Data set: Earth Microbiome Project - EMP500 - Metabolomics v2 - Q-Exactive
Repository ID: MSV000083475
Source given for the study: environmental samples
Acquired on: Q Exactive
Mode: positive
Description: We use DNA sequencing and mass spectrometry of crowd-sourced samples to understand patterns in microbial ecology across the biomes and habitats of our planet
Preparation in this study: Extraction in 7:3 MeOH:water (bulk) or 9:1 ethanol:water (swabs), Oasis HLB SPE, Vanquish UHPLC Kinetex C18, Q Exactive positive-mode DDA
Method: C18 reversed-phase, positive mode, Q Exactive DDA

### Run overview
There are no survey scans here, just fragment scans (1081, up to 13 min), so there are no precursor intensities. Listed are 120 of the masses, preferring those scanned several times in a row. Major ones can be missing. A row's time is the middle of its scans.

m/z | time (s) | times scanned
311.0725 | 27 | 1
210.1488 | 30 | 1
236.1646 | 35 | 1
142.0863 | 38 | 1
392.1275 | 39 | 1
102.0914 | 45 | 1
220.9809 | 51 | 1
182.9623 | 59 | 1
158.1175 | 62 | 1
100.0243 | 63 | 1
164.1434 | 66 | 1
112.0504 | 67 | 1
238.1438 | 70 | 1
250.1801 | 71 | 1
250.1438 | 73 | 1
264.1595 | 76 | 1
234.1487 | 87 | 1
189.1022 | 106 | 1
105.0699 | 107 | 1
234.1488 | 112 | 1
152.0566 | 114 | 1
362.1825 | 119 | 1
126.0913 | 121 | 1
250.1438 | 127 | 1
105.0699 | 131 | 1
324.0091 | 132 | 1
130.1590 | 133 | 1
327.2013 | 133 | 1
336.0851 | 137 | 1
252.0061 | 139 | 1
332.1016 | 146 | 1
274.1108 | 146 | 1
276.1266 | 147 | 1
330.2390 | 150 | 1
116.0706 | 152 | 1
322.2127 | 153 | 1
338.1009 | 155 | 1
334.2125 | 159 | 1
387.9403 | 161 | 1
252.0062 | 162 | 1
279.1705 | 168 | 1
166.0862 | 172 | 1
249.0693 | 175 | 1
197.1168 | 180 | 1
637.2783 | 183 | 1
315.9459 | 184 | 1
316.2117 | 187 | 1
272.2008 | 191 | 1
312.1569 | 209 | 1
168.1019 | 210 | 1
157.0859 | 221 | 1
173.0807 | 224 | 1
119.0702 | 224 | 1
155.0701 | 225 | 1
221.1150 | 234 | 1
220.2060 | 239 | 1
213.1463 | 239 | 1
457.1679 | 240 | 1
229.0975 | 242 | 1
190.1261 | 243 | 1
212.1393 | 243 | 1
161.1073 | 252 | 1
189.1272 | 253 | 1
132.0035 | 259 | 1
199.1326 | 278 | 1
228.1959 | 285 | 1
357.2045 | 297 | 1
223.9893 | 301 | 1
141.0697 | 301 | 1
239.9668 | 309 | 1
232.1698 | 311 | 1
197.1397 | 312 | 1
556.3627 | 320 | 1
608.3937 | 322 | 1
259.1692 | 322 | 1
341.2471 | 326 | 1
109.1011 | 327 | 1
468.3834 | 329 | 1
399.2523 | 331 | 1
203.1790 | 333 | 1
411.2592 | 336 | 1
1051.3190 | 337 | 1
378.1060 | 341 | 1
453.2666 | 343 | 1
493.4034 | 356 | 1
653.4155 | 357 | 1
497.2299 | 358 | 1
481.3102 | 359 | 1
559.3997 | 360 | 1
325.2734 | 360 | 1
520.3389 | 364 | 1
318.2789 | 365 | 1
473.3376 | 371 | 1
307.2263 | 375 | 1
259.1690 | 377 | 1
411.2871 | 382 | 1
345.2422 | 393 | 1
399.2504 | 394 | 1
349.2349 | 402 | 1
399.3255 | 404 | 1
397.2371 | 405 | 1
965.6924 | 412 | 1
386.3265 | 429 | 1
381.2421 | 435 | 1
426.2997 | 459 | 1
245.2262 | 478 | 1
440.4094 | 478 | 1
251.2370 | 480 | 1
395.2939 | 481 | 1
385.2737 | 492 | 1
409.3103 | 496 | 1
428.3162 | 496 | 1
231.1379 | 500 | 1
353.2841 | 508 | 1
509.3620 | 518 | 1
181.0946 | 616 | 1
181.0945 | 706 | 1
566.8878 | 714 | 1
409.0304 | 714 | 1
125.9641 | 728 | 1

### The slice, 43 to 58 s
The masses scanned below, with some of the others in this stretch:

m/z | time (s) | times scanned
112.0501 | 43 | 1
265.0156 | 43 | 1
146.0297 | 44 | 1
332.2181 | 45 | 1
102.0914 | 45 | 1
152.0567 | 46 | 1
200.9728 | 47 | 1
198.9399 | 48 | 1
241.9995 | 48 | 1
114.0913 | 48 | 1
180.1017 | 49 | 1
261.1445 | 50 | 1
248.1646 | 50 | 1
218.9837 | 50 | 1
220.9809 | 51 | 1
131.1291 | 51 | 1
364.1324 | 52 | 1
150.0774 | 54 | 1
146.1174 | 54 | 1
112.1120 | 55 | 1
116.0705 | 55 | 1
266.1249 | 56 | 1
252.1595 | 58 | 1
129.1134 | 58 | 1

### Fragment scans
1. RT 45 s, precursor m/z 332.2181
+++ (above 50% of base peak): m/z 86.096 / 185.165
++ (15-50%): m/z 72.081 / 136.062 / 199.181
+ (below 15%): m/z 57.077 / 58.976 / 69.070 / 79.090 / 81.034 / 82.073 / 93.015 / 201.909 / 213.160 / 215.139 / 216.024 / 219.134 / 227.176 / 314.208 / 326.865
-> Ion C15H30N3O5+, likely [M+H]+ of C15H29N3O5; structure open. Estimated probability 0.96.
Peaks:
- 314.208: C15H28N3O4+ (loss of H2O)
- 215.139: C10H19N2O3+
- 213.160: C11H21N2O2+
- 199.181: C11H23N2O+
- 185.165: C10H21N2O+
- 86.096: C5H12N+
- 72.081: C4H10N+
Chance of each structure for C15H29N3O5 [M+H]+:
- Ile-Ile-Ser, CCC(C)C(N)C(=O)NC(C(=O)NC(CO)C(=O)O)C(C)CC: 9%
- Ile-Leu-Ser, CCC(C)C(N)C(=O)NC(CC(C)C)C(=O)NC(CO)C(=O)O: 8%
- Leu-Ile-Ser, CCC(C)C(NC(=O)C(N)CC(C)C)C(=O)NC(CO)C(=O)O: 7%
- Leu-Leu-Ser, CC(C)CC(N)C(=O)NC(CC(C)C)C(=O)NC(CO)C(=O)O: 5%
- none of these: 71%

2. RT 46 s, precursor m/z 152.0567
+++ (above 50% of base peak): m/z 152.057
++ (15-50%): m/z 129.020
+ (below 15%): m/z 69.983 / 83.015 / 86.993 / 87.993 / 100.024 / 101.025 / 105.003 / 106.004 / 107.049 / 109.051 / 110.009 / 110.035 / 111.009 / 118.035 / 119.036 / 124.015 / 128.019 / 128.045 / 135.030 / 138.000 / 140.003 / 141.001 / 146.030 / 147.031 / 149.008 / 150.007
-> The ion is C5H6N5O+.

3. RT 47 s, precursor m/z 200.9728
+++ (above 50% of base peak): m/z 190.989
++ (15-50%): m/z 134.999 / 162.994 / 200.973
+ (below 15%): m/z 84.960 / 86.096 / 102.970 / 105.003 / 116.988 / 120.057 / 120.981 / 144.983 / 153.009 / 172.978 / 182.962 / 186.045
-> Probably not a sample metabolite as such: calcium adduct ion, CaC8H3NO3+. Estimated probability 0.93.

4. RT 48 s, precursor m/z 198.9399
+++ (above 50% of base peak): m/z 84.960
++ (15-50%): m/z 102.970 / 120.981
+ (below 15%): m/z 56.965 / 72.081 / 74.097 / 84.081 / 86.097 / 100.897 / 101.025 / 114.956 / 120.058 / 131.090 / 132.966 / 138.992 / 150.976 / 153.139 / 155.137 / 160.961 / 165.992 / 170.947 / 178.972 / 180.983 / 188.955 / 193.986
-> Reads as inorganic or metal-containing ion. Estimated probability 0.80.

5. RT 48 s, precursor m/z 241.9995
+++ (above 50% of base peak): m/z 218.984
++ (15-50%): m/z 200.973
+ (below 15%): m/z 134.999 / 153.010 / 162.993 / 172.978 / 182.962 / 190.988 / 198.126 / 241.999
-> Reads as inorganic or metal-containing ion. Estimated probability 0.80.

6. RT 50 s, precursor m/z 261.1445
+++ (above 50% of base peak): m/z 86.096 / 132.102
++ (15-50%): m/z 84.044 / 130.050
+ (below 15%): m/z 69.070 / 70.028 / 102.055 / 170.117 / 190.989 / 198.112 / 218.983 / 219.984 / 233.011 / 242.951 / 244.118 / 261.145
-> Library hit: gamma-Glutamylleucine; C11H20N2O5; [M+H]+; CC(C)CC(NC(=O)CCC(N)C(=O)O)C(=O)O. No standard was run, so an isomer is possible.
Peaks:
- 261.145: precursor
- 244.118: C11H18NO5+ (loss of NH3)
- 198.112: C10H16NO3+ (loss of CH5NO2)
- 170.117: C9H16NO2+ (loss of C2H5NO3)
- 132.102: C6H14NO2+
- 130.050: C5H8NO3+
- 102.055: C4H8NO2+
- 86.096: C5H12N+
- 84.044: C4H6NO+

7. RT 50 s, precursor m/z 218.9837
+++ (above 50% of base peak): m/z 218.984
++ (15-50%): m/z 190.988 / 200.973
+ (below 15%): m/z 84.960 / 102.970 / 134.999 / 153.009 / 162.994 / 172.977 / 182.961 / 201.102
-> Ion formula probably C7H4N2NaO3S+. This spectrum alone may not be enough to confirm it. Estimated probability 0.68.
Peaks:
- 218.984: precursor
- 190.988: C6H4N2NaO2S+ (loss of CO)
- 162.994: C5H4N2NaOS+ (loss of C2O2)
- 134.999: C4H4N2NaS+ (loss of C3O3)

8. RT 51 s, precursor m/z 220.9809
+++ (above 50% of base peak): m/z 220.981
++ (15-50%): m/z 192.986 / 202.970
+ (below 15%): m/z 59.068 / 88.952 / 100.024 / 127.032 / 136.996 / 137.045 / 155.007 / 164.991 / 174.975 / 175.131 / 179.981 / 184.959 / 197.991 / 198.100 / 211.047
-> Reads as inorganic or metal-containing ion. Estimated probability 0.80.

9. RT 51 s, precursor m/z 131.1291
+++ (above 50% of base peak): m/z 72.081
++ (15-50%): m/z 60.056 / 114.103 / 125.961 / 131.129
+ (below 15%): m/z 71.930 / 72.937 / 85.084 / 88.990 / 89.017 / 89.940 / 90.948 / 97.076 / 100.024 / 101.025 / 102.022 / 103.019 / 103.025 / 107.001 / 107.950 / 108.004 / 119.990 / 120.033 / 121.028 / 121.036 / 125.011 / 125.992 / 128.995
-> The ion is C5H15N4+. This ion alone may not settle the call. Estimated probability 0.96.
Peaks:
- 131.129: precursor
- 114.103: C5H12N3+ (loss of NH3)
- 72.081: C4H10N+ (loss of CH5N3)

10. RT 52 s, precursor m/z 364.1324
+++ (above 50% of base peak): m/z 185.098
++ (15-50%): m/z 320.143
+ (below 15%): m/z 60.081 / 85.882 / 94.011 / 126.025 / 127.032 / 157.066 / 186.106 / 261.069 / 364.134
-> Ion C17H22N3O4S+, likely [M+H]+ of C17H21N3O4S; structure open. Estimated probability 0.79.
Peaks:
- 364.134: precursor
- 320.143: C16H22N3O2S+ (loss of CO2)
- 261.069: C13H13N2O2S+
- 186.106: C8H16N3S+
- 127.032: C5H7N2S+
- 60.081: C3H10N+
Chance of each structure for C17H21N3O4S [M+H]+:
- C[N+](C)(C)C(Cc1cnc(SC(C(=O)O)c2ccccc2)[nH]1)C(=O)[O-] (in silico): 18%
- none of these: 82%

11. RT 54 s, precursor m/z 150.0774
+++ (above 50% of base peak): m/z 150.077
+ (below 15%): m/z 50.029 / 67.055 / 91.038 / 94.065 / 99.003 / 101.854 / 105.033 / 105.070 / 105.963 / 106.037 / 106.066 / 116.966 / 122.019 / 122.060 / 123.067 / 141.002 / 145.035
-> Ion C6H8N5+, likely [M+H]+ of C6H7N5; structure open.

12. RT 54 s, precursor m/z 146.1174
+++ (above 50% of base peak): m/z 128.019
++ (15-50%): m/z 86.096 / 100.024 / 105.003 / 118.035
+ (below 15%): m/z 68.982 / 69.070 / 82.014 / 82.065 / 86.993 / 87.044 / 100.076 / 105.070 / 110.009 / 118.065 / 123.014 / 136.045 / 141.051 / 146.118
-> The ion is C7H16NO2+. Some main peaks are unassigned, so the spectrum may be mixed.

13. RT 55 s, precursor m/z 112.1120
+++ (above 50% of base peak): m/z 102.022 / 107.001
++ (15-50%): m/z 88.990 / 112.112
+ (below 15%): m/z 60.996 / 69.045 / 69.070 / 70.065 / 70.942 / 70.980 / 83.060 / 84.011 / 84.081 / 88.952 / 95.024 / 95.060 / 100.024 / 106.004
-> The ion is C7H14N+. A better scan would help confirm this. Some main peaks are unassigned, so the spectrum may be mixed.

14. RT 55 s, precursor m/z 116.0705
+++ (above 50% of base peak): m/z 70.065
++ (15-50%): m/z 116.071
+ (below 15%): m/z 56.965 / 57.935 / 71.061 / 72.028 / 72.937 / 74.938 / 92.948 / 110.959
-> The ion is C5H10NO2+. Possibly formed in the source. Estimated probability 0.99.
Peaks:
- 116.071: precursor
- 70.065: C4H8N+ (loss of CH2O2)

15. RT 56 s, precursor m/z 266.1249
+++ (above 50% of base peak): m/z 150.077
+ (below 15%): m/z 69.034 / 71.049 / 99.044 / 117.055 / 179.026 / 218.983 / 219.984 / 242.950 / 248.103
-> Ion C11H16N5O3+, likely [M+H]+ of C11H15N5O3; structure open. Estimated probability 0.95.
Peaks:
- 150.077: C6H8N5+
- 117.055: C5H9O3+
Chance of each structure for C11H15N5O3 [M+H]+:
- N6-Methyl-deoxyadenosine, CNc1ncnc2c1ncn2C1CC(O)C(CO)O1: 22%
- none of these: 78%

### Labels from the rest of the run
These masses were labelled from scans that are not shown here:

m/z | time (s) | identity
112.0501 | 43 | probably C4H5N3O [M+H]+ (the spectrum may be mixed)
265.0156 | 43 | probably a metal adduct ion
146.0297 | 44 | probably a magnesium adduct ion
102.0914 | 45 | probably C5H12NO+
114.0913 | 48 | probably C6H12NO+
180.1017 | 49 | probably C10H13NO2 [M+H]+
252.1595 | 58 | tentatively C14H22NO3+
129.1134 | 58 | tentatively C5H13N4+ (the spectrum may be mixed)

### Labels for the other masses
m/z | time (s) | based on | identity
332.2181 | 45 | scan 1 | probably C15H29N3O5 [M+H]+
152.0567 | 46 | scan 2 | probably C5H6N5O+
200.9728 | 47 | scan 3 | probably a calcium adduct ion
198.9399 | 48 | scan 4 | probably an inorganic or metal-containing ion
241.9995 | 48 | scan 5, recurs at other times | probably an inorganic or metal-containing ion (perhaps background, or a peak's tail)
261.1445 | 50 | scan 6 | putatively gamma-Glutamylleucine or an isomer, C11H20N2O5 [M+H]+
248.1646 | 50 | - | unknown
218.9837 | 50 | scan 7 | tentatively C7H4N2NaO3S+
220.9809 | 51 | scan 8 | probably an inorganic or metal-containing ion
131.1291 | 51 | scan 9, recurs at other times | probably C5H15N4+ (perhaps background, or a peak's tail)
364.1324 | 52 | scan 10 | probably C17H21N3O4S [M+H]+
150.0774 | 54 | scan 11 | probably C6H7N5 [M+H]+
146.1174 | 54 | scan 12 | probably C7H16NO2+ (the spectrum may be mixed)
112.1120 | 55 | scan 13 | probably C7H14N+ (the spectrum may be mixed)
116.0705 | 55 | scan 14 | C5H10NO2+
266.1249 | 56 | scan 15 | probably C11H15N5O3 [M+H]+